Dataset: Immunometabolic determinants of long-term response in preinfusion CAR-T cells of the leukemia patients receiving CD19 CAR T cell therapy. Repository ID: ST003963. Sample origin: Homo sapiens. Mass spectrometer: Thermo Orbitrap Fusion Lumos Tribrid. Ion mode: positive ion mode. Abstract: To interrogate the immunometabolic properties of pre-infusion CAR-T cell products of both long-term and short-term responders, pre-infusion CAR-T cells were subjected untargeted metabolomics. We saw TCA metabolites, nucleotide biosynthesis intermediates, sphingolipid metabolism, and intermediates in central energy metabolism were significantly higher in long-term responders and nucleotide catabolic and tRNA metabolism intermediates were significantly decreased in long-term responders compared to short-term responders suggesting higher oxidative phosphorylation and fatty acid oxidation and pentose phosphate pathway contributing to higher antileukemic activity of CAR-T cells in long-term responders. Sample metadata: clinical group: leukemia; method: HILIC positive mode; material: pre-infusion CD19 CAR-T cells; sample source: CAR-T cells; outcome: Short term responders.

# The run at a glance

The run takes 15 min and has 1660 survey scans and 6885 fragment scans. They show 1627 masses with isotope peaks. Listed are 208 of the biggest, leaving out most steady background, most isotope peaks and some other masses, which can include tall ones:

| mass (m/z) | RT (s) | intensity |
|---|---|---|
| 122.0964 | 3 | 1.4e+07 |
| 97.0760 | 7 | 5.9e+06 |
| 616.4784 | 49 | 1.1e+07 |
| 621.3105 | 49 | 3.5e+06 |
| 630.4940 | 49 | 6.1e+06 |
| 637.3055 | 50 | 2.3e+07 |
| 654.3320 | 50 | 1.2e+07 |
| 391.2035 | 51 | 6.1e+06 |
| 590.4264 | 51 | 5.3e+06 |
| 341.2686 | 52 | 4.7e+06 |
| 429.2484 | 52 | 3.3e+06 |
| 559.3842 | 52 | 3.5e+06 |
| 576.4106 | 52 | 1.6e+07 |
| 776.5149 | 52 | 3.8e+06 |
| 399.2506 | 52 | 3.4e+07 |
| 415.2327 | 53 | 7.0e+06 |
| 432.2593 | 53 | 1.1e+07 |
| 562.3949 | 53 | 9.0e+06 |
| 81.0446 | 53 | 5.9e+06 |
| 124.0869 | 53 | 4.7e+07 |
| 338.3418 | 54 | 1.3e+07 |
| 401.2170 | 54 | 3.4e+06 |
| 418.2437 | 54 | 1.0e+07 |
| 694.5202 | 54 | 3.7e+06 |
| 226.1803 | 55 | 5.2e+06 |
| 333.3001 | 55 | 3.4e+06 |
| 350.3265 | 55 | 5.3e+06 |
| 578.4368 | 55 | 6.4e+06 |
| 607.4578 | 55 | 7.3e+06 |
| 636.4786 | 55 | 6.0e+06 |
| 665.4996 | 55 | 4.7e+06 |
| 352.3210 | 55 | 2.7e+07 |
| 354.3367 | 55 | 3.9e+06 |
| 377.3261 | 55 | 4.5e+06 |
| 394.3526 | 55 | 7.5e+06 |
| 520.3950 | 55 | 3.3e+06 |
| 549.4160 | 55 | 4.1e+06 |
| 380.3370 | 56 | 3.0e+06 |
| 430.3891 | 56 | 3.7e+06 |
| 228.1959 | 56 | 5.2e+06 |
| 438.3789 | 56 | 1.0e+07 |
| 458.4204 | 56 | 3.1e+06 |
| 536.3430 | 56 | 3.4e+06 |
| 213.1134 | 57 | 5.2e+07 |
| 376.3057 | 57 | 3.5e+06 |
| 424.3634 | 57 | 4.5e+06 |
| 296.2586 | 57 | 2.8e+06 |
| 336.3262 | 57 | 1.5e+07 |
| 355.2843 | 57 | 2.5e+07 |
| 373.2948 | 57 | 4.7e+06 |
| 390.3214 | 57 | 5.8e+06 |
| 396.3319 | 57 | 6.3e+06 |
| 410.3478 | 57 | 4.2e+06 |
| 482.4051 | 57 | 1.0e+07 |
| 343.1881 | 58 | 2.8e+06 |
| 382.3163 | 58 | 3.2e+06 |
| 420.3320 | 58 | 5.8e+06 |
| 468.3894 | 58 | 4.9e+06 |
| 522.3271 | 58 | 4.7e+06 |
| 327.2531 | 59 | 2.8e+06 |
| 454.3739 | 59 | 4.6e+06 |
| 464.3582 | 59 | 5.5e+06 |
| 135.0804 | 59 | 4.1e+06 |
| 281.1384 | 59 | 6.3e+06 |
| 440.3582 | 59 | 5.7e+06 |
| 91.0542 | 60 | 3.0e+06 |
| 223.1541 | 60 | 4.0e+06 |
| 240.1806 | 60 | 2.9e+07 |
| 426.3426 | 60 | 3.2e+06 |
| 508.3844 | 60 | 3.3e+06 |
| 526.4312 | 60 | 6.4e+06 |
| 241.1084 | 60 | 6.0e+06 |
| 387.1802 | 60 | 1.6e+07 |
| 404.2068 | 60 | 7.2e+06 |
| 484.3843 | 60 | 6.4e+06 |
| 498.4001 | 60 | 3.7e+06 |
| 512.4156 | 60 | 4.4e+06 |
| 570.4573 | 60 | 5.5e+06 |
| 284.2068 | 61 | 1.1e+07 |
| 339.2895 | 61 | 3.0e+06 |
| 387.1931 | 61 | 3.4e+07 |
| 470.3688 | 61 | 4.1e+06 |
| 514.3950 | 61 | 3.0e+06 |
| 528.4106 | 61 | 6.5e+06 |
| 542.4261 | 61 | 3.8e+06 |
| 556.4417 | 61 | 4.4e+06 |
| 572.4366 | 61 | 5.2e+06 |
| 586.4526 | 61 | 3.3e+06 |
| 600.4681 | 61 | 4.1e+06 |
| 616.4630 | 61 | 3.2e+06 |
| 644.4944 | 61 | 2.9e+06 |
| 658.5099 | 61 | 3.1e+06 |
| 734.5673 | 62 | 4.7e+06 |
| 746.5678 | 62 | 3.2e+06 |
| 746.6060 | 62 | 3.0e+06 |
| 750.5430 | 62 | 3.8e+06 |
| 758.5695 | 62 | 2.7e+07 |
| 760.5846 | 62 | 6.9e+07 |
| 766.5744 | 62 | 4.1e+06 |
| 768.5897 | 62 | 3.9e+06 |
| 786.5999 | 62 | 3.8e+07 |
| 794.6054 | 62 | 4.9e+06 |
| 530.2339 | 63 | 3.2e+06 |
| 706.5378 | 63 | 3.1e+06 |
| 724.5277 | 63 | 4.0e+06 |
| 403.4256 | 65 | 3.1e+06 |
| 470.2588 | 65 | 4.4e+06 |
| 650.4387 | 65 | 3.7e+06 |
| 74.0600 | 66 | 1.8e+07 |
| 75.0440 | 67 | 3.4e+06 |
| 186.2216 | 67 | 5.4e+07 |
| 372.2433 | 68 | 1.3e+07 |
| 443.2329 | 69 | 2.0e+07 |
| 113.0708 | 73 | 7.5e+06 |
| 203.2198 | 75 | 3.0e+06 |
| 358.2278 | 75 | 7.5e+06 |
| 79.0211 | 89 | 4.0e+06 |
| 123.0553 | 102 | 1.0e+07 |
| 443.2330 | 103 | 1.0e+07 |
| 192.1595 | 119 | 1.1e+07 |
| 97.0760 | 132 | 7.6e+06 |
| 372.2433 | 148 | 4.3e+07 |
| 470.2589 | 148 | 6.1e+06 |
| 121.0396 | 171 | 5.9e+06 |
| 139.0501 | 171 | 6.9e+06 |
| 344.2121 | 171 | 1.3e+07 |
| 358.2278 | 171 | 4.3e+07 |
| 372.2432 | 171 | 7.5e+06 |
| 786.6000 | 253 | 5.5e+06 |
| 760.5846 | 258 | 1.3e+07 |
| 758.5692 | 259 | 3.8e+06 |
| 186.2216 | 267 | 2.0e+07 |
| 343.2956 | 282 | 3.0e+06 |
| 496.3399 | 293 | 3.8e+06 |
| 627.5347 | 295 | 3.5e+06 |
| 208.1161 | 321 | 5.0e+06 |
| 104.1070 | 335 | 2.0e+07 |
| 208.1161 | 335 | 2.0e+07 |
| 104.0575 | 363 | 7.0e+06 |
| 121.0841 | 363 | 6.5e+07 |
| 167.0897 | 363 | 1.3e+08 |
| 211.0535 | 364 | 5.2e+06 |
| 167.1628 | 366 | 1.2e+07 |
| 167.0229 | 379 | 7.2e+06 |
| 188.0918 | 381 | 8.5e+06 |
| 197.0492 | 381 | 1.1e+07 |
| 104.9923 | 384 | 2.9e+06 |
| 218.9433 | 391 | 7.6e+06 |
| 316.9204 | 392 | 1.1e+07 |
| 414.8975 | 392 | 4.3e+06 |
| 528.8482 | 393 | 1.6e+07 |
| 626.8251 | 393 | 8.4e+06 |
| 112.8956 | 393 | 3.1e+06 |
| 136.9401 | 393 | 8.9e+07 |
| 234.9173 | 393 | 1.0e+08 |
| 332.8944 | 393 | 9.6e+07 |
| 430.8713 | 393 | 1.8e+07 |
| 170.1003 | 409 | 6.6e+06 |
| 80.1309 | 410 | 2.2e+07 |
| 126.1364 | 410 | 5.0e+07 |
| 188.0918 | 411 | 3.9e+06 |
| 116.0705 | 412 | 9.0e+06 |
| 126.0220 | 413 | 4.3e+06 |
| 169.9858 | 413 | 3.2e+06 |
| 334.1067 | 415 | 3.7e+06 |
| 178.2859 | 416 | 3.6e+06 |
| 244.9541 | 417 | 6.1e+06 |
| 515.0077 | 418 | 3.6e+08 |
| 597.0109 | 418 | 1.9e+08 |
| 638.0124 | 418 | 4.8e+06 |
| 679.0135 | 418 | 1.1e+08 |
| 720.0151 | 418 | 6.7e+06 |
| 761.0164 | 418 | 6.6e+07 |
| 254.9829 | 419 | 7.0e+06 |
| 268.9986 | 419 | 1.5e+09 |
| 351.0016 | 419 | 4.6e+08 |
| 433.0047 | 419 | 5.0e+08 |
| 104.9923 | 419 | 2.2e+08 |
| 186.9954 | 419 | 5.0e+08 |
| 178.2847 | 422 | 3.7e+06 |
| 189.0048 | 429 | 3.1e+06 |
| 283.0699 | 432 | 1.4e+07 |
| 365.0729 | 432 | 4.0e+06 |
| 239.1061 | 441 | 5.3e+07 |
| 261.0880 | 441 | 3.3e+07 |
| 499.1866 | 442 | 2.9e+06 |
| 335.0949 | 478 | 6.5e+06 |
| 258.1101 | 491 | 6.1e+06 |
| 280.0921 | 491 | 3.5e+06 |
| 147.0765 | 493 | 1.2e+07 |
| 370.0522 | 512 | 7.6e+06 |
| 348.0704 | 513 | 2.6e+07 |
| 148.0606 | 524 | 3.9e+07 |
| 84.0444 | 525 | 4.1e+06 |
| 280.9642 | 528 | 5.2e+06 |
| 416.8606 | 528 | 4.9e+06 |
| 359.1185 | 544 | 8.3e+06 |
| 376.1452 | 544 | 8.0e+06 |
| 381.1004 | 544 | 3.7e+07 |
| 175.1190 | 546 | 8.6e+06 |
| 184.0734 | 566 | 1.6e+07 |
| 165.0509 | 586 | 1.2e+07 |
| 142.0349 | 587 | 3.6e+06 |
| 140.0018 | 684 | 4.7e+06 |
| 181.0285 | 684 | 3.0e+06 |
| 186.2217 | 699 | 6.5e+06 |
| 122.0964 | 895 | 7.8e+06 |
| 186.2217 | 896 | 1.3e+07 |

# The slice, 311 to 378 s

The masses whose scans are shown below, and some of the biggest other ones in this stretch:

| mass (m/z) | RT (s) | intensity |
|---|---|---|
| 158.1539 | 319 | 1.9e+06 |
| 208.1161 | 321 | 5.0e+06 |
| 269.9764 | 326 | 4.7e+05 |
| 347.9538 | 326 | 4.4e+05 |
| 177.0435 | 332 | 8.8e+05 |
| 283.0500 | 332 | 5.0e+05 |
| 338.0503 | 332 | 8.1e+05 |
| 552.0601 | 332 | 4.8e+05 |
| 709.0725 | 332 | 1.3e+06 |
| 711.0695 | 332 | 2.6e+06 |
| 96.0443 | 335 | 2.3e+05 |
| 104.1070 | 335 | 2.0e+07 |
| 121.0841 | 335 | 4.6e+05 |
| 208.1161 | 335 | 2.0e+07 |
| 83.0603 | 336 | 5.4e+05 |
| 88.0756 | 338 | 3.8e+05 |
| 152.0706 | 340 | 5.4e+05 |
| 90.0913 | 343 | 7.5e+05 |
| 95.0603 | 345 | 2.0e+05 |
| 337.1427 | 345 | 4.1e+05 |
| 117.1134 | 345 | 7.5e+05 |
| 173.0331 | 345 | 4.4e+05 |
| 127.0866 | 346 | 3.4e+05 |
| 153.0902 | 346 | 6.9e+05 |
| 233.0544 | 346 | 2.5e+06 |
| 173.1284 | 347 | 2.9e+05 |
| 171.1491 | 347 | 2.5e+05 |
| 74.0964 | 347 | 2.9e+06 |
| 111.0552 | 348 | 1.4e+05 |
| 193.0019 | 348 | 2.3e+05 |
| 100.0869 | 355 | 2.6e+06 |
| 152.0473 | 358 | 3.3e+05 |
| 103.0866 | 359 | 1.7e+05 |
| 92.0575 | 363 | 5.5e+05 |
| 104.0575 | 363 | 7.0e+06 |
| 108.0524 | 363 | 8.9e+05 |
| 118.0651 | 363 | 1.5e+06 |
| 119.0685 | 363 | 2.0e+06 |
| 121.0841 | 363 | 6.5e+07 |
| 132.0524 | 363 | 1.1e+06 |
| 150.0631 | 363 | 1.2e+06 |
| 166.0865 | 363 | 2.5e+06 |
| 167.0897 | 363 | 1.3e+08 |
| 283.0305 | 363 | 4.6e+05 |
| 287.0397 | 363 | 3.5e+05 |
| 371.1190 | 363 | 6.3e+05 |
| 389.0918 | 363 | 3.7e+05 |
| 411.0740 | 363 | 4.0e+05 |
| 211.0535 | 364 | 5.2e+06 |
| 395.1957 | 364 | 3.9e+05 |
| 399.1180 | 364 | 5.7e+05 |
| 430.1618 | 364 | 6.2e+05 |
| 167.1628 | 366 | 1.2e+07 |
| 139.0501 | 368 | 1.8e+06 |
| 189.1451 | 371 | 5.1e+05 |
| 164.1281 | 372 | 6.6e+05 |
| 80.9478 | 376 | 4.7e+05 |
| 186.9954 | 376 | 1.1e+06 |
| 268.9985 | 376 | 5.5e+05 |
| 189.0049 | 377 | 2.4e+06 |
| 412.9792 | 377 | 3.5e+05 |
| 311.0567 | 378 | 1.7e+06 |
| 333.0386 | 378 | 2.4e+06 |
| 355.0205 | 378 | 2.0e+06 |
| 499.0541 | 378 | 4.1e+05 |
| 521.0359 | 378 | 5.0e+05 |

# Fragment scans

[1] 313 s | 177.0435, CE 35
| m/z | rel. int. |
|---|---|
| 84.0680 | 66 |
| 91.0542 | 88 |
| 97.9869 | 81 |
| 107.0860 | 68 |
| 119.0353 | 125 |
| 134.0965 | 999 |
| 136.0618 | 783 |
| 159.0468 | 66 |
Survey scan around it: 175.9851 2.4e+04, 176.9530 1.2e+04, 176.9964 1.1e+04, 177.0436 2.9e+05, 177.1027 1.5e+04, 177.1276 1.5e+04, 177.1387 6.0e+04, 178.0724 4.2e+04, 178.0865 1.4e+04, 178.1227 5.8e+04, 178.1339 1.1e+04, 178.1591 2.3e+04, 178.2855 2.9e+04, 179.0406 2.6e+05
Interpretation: No confident formula. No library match.

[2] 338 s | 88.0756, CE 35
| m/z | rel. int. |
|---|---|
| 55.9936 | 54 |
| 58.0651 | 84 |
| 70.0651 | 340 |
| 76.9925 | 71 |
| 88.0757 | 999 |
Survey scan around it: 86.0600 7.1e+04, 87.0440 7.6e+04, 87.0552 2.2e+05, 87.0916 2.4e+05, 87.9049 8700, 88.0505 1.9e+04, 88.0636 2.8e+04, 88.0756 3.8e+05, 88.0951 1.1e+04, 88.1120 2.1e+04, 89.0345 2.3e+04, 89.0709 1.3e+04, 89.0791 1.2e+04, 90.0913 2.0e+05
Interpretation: Composition C4H10NO+; not identified further. Possibly formed in the source. Estimated probability 1.00.
Annotated peaks: 58.0651 = C3H8N+ (loss of CH2O) | 70.0651 = C4H8N+ (loss of H2O) | 88.0757 = C4H10NO+ (precursor)

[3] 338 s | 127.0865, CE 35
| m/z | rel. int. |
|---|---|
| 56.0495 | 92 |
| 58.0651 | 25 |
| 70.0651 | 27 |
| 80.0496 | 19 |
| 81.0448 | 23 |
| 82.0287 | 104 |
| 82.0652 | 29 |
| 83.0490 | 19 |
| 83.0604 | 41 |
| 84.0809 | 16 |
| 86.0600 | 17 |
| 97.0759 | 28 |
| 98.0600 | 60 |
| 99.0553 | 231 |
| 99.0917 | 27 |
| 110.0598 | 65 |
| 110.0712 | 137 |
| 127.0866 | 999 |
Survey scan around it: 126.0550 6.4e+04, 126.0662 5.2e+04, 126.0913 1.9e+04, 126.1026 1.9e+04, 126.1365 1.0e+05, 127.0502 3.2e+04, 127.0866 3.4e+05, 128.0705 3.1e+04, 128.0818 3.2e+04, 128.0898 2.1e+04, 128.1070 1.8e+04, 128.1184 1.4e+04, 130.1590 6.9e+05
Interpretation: Likely formula C6H10N2O ([M+H]+, ion C6H11N2O+). Estimated probability 0.72.
Annotated peaks: 56.0495 = C3H6N+ (loss of C3H5NO) | 58.0651 = C3H8N+ (loss of C3H3NO) | 70.0651 = C4H8N+ (loss of C2H3NO) | 80.0496 = C5H6N+ (loss of CH5NO) | 81.0448 = C4H5N2+ (loss of C2H6O) | 82.0287 = C4H4NO+ (loss of C2H7N) | 82.0652 = C5H8N+ (loss of CH3NO) | 83.0490 = C5H7O+ (loss of CH4N2) | 83.0604 = C4H7N2+ (loss of C2H4O) | 84.0809 = C5H10N+ (loss of HNCO) | 86.0600 = C4H8NO+ (loss of C2H3N) | 97.0759 = C5H9N2+ (loss of CH2O) | 98.0600 = C5H8NO+ (loss of CH3N) | 99.0553 = C4H7N2O+ (loss of C2H4) | 99.0917 = C5H11N2+ (loss of CO) | 110.0598 = C6H8NO+ (loss of NH3) | 127.0866 = C6H11N2O+ (precursor)

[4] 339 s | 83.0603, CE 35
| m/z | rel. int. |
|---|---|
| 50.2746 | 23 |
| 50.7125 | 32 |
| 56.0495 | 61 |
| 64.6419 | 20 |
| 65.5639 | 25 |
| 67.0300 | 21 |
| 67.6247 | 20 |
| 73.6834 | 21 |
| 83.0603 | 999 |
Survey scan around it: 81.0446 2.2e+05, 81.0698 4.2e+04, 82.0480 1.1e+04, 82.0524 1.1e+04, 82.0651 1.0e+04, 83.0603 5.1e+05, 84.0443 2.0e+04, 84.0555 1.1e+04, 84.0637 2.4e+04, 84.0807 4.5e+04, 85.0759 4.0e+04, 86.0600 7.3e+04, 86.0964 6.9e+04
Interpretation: Composition C4H7N2+; not identified further. This scan alone may not settle the call.

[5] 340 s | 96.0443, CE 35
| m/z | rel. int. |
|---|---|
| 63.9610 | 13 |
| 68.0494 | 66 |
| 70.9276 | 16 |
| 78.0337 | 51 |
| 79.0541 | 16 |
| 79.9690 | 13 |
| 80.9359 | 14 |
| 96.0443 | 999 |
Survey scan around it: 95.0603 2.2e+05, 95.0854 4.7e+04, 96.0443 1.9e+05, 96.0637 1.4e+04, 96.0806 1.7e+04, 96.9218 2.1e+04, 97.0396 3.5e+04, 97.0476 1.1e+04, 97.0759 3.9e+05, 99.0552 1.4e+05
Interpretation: Likely formula C5H5NO ([M+H]+, ion C5H6NO+). Estimated probability 0.92.
Chance of each structure for C5H5NO [M+H]+: 3-hydroxypyridine, Oc1cccnc1, p=0.08 | 2-Pyridone, O=c1cccc[nH]1, p=0.07 | 4-Pyridinol, O=c1cc[nH]cc1, p=0.04 | something else, p=0.81
Annotated peaks: 68.0494 = C4H6N+ (loss of CO) | 78.0337 = C5H4N+ (loss of H2O) | 96.0443 = C5H6NO+ (precursor)

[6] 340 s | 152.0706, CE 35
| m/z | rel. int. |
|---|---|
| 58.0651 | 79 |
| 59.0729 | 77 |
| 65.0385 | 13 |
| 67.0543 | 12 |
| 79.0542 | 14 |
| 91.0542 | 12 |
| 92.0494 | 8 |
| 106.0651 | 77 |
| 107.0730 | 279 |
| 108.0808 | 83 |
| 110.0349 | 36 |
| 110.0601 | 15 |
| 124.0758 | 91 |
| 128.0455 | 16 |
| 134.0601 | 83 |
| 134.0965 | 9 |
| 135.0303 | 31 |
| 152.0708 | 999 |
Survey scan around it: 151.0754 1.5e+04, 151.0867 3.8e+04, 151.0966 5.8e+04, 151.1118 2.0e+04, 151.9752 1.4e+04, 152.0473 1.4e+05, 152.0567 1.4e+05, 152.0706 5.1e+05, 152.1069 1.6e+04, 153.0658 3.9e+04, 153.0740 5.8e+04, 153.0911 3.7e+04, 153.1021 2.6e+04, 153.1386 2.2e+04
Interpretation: Likely formula C8H9NO2 ([M+H]+, ion C8H10NO2+). Estimated probability 0.97.
Annotated peaks: 65.0385 = C5H5+ (loss of C3H5NO2) | 67.0543 = C5H7+ (loss of C3H3NO2) | 79.0542 = C6H7+ (loss of C2H3NO2) | 91.0542 = C7H7+ (loss of CH3NO2) | 106.0651 = C7H8N+ (loss of CH2O2) | 107.0730 = C7H9N+• | 108.0808 = C7H10N+ (loss of CO2) | 110.0601 = C6H8NO+ (loss of C2H2O) | 124.0758 = C7H10NO+ (loss of CO) | 134.0601 = C8H8NO+ (loss of H2O) | 152.0708 = C8H10NO2+ (precursor)

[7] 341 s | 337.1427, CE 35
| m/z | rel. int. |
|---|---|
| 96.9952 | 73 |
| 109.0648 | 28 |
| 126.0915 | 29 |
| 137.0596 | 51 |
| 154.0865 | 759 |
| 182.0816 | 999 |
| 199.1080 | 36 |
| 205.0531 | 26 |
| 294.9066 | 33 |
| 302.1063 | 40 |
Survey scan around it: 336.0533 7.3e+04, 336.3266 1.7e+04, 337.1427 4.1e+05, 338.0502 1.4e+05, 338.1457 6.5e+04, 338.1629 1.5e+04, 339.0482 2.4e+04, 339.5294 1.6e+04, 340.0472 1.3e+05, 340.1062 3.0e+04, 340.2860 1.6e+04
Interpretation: Best ion formula, uncertain: C13H25N2O6S+. Estimated probability 0.74.
Annotated peaks: 96.9952 = CH5O3S+ | 137.0596 = C8H9O2+ | 154.0865 = C8H12NO2+ | 182.0816 = C9H12NO3+

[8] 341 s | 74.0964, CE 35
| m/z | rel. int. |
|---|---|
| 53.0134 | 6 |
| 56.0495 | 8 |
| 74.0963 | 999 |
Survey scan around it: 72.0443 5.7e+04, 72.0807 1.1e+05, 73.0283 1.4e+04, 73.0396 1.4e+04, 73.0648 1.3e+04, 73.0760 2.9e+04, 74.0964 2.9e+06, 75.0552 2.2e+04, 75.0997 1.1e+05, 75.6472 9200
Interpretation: Best ion formula, uncertain: C4H12N+. This scan alone may not settle the call.

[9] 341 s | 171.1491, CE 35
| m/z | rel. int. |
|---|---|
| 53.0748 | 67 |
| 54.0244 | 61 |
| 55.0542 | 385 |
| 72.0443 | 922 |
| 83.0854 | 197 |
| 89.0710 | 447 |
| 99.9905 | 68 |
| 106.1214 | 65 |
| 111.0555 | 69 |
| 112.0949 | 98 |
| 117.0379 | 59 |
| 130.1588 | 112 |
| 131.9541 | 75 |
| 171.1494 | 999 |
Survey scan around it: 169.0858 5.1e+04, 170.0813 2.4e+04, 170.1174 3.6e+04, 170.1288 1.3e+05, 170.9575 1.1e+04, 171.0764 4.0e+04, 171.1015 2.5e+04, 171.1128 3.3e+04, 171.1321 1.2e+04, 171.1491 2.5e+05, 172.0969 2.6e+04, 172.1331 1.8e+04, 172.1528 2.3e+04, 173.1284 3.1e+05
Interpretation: Tentatively 3-Cyclohexyl-1,1-dimethylurea, CN(C)C(=O)NC1CCCCC1 (C9H18N2O, [M+H]+). Estimated probability 0.51.
Chance of each structure for C9H18N2O [M+H]+: 3-Cyclohexyl-1,1-dimethylurea, CN(C)C(=O)NC1CCCCC1, p=0.51 | something else, p=0.49
Annotated peaks: 55.0542 = C4H7+ | 72.0443 = C3H6NO+ (loss of C6H13N) | 83.0854 = C6H11+ (loss of C3H8N2O) | 89.0710 = C3H9N2O+ (loss of C6H10) | 171.1494 = C9H19N2O+ (precursor)

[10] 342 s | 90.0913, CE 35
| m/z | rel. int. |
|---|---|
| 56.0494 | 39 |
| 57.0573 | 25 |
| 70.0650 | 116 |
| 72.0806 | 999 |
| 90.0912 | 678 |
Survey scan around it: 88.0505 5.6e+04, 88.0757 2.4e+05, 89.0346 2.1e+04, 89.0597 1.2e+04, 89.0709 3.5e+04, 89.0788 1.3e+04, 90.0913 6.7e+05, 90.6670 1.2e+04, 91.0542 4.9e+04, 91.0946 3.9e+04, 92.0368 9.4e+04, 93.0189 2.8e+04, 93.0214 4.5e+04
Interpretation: Tentatively Dimethylethanolamine, CN(C)CCO or a related isomer (C4H11NO, [M+H]+). Estimated probability 0.52. Likely class: Organonitrogen compounds.
Chance of each structure for C4H11NO [M+H]+: Dimethylethanolamine, CN(C)CCO, p=0.45 | something else, p=0.55
Annotated peaks: 72.0806 = C4H10N+ (loss of H2O) | 90.0912 = C4H12NO+ (precursor)

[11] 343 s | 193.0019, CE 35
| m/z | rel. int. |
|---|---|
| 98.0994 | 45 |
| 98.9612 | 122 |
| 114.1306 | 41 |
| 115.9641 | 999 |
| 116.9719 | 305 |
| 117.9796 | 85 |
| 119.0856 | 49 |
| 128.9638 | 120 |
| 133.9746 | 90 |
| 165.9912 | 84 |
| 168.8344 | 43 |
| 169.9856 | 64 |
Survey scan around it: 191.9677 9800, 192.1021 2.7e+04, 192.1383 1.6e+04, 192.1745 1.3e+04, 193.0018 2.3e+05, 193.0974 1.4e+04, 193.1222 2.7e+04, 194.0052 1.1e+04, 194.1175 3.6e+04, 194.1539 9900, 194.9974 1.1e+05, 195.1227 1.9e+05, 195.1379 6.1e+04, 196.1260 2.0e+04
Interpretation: Reads as inorganic or metal-containing ion. Estimated probability 0.80.

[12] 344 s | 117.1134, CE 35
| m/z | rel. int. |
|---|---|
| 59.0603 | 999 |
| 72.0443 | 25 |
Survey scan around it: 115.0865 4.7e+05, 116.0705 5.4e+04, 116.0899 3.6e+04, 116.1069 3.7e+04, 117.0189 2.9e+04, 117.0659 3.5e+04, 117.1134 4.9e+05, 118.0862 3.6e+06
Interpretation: Composition C4H13N4+; not identified further. Estimated probability 1.00.
Annotated peaks: 59.0603 = C2H7N2+ (loss of C2H6N2)

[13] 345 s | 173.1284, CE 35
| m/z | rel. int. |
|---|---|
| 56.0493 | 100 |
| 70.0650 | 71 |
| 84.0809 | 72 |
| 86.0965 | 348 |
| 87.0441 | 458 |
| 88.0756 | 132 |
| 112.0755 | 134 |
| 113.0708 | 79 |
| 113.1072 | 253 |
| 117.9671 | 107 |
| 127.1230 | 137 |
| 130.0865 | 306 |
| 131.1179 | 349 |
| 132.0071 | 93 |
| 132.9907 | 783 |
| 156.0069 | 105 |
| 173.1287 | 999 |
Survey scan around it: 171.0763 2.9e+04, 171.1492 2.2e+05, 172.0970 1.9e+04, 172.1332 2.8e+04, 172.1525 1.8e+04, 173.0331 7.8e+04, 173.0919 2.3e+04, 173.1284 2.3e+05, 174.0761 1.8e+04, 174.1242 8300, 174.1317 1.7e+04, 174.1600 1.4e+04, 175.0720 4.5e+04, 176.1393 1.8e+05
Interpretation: Likely formula C8H16N2O2 ([M+H]+, ion C8H17N2O2+). Estimated probability 0.71.
Annotated peaks: 56.0493 = C3H6N+ | 70.0650 = C4H8N+ | 84.0809 = C5H10N+ (loss of C3H7NO2) | 86.0965 = C5H12N+ (loss of C3H5NO2) | 87.0441 = C4H7O2+ (loss of C4H10N2) | 88.0756 = C4H10NO+ (loss of C4H7NO) | 112.0755 = C6H10NO+ (loss of C2H7NO) | 113.0708 = C5H9N2O+ (loss of C3H8O) | 113.1072 = C6H13N2+ (loss of C2H4O2) | 127.1230 = C7H15N2+ (loss of CH2O2) | 130.0865 = C6H12NO2+ (loss of C2H5N) | 131.1179 = C6H15N2O+ (loss of C2H2O) | 173.1287 = C8H17N2O2+ (precursor)

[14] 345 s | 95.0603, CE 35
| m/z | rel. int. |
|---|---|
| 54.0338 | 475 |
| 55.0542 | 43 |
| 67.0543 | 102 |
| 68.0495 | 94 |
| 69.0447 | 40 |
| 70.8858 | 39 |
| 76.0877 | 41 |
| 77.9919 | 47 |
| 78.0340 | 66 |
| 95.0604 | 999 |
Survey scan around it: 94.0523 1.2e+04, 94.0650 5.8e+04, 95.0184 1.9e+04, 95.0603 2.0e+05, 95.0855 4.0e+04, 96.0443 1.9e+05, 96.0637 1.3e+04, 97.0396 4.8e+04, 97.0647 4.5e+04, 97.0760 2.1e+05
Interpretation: Composition C5H7N2+; not identified further. Estimated probability 1.00.
Annotated peaks: 54.0338 = C3H4N+ (loss of C2H3N) | 55.0542 = C4H7+ (loss of CN2) | 68.0495 = C4H6N+ (loss of HCN) | 69.0447 = C3H5N2+ (loss of C2H2) | 78.0340 = C5H4N+ (loss of NH3) | 95.0604 = C5H7N2+ (precursor)

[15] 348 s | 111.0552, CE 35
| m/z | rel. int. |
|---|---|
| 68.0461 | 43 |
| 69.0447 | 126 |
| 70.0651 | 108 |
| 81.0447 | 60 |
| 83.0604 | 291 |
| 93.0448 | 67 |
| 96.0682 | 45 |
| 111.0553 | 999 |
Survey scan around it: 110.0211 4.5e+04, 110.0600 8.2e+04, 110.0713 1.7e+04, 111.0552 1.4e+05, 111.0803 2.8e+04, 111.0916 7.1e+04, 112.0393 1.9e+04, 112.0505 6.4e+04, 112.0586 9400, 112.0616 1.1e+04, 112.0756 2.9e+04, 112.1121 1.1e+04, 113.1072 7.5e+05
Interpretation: Likely formula C5H6N2O ([M+H]+, ion C5H7N2O+). Estimated probability 0.93.
Chance of each structure for C5H6N2O [M+H]+: 1-(1H-imidazol-5-yl)ethanone, CC(=O)c1cnc[nH]1, p=0.06 | 4-methylpyrimidin-2-ol, Cc1ccnc(=O)[nH]1, p=0.04 | 4-amino-1H-pyridin-2-one, Nc1cc[nH]c(=O)c1, p=0.03 | 1,2-diazabicyclo[3.2.0]hept-3-en-6-one, O=C1CN2NC=CC12, p=0.03 | something else, p=0.84
Annotated peaks: 69.0447 = C3H5N2+ (loss of C2H2O) | 81.0447 = C4H5N2+ (loss of CH2O) | 83.0604 = C4H7N2+ (loss of CO) | 93.0448 = C5H5N2+ (loss of H2O) | 111.0553 = C5H7N2O+ (precursor)

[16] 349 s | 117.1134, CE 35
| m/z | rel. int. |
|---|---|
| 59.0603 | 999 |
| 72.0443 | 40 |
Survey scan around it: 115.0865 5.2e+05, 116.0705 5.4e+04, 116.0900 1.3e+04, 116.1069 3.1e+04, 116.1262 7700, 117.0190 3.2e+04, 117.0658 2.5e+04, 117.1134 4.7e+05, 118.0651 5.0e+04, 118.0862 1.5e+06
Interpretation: Composition C4H13N4+; not identified further. Estimated probability 0.99.
Annotated peaks: 59.0603 = C2H7N2+ (loss of C2H6N2)

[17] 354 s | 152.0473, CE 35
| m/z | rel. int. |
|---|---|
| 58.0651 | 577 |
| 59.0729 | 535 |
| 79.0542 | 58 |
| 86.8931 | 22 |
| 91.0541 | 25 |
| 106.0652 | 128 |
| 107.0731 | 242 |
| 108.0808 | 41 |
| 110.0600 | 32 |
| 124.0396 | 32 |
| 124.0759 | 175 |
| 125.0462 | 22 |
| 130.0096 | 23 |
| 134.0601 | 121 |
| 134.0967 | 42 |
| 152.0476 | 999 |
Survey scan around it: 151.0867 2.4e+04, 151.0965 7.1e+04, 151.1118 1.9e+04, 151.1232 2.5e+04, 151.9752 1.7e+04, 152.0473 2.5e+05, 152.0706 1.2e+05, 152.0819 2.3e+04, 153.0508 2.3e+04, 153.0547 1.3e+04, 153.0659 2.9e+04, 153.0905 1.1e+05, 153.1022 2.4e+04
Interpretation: Composition C6H11KNO+; not identified further. Another ion of the same compound would help confirm this. Estimated probability 0.98.
Annotated peaks: 58.0651 = C3H8N+ (loss of C3H3KO) | 79.0542 = C6H7+ | 152.0476 = C6H11KNO+ (precursor)

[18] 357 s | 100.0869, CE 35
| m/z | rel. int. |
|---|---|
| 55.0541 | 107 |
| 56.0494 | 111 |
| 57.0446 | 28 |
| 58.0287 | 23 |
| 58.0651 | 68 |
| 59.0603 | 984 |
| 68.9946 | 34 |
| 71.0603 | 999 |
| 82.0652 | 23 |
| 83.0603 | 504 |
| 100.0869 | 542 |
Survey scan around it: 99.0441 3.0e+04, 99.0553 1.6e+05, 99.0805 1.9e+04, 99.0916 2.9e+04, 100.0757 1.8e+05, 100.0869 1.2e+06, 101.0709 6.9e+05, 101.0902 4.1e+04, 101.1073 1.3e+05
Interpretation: Composition C4H10N3+; not identified further. Estimated probability 1.00.
Annotated peaks: 56.0494 = C3H6N+ (loss of CH4N2) | 58.0651 = C3H8N+ (loss of CH2N2) | 59.0603 = C2H7N2+ (loss of C2H3N) | 71.0603 = C3H7N2+ (loss of CH3N) | 83.0603 = C4H7N2+ (loss of NH3) | 100.0869 = C4H10N3+ (precursor)

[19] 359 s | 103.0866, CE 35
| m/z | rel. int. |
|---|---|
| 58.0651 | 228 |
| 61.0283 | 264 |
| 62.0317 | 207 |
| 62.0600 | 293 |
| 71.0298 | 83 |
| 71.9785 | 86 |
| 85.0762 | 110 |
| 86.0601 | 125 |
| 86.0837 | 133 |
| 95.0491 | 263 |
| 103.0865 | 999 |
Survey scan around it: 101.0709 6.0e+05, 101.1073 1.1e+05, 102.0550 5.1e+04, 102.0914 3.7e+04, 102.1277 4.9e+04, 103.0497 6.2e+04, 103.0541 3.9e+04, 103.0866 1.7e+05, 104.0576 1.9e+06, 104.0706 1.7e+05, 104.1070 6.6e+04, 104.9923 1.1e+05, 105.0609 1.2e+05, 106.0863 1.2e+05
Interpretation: Composition C4H11N2O+; not identified further.

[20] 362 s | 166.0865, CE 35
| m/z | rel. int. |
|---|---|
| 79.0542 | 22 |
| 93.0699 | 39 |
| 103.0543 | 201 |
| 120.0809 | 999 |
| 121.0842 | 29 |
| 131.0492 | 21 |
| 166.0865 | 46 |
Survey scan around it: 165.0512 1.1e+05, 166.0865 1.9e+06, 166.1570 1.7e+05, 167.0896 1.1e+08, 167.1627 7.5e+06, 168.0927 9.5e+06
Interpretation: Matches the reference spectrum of Phenylalanine. Formula C9H11NO2, ion [M+H]+, structure NC(Cc1ccccc1)C(=O)O.
Annotated peaks: 79.0542 = C6H7+ (loss of C3H5NO2) | 93.0699 = C7H9+ (loss of C2H3NO2) | 103.0543 = C8H7+ (loss of CH5NO2) | 120.0809 = C8H10N+ (loss of CH2O2) | 131.0492 = C9H7O+ (loss of H2O + NH3) | 166.0865 = C9H12NO2+ (precursor)

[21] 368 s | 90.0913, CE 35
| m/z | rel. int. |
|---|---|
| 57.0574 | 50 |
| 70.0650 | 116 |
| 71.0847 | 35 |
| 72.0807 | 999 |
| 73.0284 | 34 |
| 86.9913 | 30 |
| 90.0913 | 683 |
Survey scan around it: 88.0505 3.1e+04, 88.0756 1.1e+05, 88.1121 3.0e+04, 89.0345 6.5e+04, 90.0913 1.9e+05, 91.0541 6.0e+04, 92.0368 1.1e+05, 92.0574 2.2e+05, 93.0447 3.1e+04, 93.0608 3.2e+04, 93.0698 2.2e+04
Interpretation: Tentatively Dimethylethanolamine, CN(C)CCO or a related isomer (C4H11NO, [M+H]+). Estimated probability 0.52. Likely class: Organonitrogen compounds.
Chance of each structure for C4H11NO [M+H]+: Dimethylethanolamine, CN(C)CCO, p=0.45 | something else, p=0.55
Annotated peaks: 72.0807 = C4H10N+ (loss of H2O) | 90.0913 = C4H12NO+ (precursor)

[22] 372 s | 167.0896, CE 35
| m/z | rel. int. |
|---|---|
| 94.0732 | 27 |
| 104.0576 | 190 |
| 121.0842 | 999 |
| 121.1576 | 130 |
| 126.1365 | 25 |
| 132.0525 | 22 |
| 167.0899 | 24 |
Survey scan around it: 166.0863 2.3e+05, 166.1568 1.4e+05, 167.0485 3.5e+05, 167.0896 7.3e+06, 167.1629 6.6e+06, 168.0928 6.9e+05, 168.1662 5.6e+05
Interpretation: Composition C9H12NO2+; not identified further. What was isolated is the M+1 isotope of that ion.

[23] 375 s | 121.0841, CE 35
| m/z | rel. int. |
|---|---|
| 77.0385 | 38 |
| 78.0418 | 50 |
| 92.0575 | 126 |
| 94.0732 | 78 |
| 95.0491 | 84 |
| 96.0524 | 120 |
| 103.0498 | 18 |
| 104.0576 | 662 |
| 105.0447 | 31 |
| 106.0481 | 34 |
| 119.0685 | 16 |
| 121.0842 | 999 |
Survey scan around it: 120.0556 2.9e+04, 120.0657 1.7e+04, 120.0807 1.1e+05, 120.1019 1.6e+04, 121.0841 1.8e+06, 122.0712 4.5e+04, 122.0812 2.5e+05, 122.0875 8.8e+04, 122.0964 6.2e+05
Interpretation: Composition C8H10N+; not identified further. What was isolated is the M+1 isotope of that ion.

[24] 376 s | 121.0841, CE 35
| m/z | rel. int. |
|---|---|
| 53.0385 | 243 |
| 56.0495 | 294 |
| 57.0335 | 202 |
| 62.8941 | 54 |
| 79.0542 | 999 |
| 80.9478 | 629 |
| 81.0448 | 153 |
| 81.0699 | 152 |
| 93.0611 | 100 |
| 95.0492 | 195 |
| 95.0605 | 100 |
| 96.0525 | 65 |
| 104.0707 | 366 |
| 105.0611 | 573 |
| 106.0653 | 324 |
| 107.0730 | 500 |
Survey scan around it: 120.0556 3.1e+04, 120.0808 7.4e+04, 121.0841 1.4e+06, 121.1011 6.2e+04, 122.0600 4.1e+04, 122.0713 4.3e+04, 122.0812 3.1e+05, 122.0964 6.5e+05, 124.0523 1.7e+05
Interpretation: Best ion formula, uncertain: C8H10N+. What was isolated is the M+1 isotope of that ion. Estimated probability 0.86.

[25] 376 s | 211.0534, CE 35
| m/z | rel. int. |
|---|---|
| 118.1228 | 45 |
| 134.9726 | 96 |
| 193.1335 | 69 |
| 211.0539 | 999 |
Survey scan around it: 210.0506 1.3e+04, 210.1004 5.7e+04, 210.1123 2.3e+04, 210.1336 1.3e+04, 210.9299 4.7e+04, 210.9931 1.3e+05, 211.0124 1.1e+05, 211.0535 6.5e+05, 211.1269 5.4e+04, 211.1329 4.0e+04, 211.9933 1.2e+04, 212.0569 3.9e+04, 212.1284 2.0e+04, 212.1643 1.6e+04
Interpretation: Reads as inorganic or metal-containing ion. This scan alone may not settle the call. Estimated probability 0.78.

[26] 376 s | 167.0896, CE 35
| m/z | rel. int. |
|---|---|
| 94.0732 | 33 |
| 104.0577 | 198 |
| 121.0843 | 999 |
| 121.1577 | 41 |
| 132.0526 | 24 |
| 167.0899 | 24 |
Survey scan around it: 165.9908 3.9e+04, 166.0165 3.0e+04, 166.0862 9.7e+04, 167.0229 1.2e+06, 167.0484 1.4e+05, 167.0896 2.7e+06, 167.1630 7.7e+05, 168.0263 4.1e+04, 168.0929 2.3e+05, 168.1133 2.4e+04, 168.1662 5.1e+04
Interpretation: Composition C9H12NO2+; not identified further. What was isolated is the M+1 isotope of that ion.

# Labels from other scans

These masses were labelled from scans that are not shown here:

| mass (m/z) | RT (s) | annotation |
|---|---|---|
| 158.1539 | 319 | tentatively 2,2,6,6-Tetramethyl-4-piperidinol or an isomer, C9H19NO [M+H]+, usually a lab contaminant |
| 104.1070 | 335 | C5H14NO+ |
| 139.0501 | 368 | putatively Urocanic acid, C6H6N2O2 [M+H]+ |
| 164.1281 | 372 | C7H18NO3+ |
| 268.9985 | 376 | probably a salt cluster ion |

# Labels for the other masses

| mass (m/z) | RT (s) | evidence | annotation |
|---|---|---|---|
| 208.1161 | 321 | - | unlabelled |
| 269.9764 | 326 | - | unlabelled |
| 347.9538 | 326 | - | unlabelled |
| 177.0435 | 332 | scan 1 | unlabelled |
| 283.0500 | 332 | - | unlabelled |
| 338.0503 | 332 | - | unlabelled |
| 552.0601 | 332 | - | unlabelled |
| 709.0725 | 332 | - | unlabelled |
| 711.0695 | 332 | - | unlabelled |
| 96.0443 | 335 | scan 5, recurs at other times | probably C5H5NO [M+H]+ (perhaps background, or a peak's tail) |
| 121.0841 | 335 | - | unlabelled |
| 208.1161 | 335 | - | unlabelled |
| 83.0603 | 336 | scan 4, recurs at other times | probably C4H7N2+ (perhaps background, or a peak's tail) |
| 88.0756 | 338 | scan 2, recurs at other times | C4H10NO+ (perhaps background, or a peak's tail) |
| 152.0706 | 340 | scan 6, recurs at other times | probably C8H9NO2 [M+H]+ (perhaps background, or a peak's tail) |
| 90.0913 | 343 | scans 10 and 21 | tentatively Dimethylethanolamine or an isomer, C4H11NO [M+H]+ |
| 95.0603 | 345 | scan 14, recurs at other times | C5H7N2+ (perhaps background, or a peak's tail) |
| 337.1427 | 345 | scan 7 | tentatively C13H25N2O6S+ |
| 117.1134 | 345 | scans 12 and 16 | C4H13N4+ |
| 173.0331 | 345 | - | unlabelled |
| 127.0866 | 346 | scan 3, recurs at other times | probably C6H10N2O [M+H]+ (perhaps background, or a peak's tail) |
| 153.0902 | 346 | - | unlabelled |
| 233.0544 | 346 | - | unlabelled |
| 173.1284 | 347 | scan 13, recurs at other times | probably C8H16N2O2 [M+H]+ (perhaps background, or a peak's tail) |
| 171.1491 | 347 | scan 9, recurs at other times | tentatively 3-Cyclohexyl-1,1-dimethylurea, C9H18N2O [M+H]+ (perhaps background, or a peak's tail) |
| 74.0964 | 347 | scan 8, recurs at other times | tentatively C4H12N+ (perhaps background, or a peak's tail) |
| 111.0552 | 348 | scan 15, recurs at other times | probably C5H6N2O [M+H]+ (perhaps background, or a peak's tail) |
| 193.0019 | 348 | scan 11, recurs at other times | probably an inorganic or metal-containing ion (perhaps background, or a peak's tail) |
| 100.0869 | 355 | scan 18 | C4H10N3+ |
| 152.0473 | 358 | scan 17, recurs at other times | probably C6H11KNO+ (perhaps background, or a peak's tail) |
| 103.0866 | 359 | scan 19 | probably C4H11N2O+ |
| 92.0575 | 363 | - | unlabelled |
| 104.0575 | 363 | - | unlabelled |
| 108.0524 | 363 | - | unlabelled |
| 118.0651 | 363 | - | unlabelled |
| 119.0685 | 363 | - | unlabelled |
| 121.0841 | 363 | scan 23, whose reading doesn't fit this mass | unlabelled |
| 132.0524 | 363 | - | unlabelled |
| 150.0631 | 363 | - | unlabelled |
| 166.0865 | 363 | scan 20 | putatively Phenylalanine, C9H11NO2 [M+H]+ |
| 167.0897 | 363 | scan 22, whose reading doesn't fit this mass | unlabelled |
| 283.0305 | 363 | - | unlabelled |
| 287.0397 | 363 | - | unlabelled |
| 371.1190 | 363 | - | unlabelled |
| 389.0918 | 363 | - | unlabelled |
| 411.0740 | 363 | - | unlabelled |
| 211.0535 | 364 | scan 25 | probably an inorganic or metal-containing ion |
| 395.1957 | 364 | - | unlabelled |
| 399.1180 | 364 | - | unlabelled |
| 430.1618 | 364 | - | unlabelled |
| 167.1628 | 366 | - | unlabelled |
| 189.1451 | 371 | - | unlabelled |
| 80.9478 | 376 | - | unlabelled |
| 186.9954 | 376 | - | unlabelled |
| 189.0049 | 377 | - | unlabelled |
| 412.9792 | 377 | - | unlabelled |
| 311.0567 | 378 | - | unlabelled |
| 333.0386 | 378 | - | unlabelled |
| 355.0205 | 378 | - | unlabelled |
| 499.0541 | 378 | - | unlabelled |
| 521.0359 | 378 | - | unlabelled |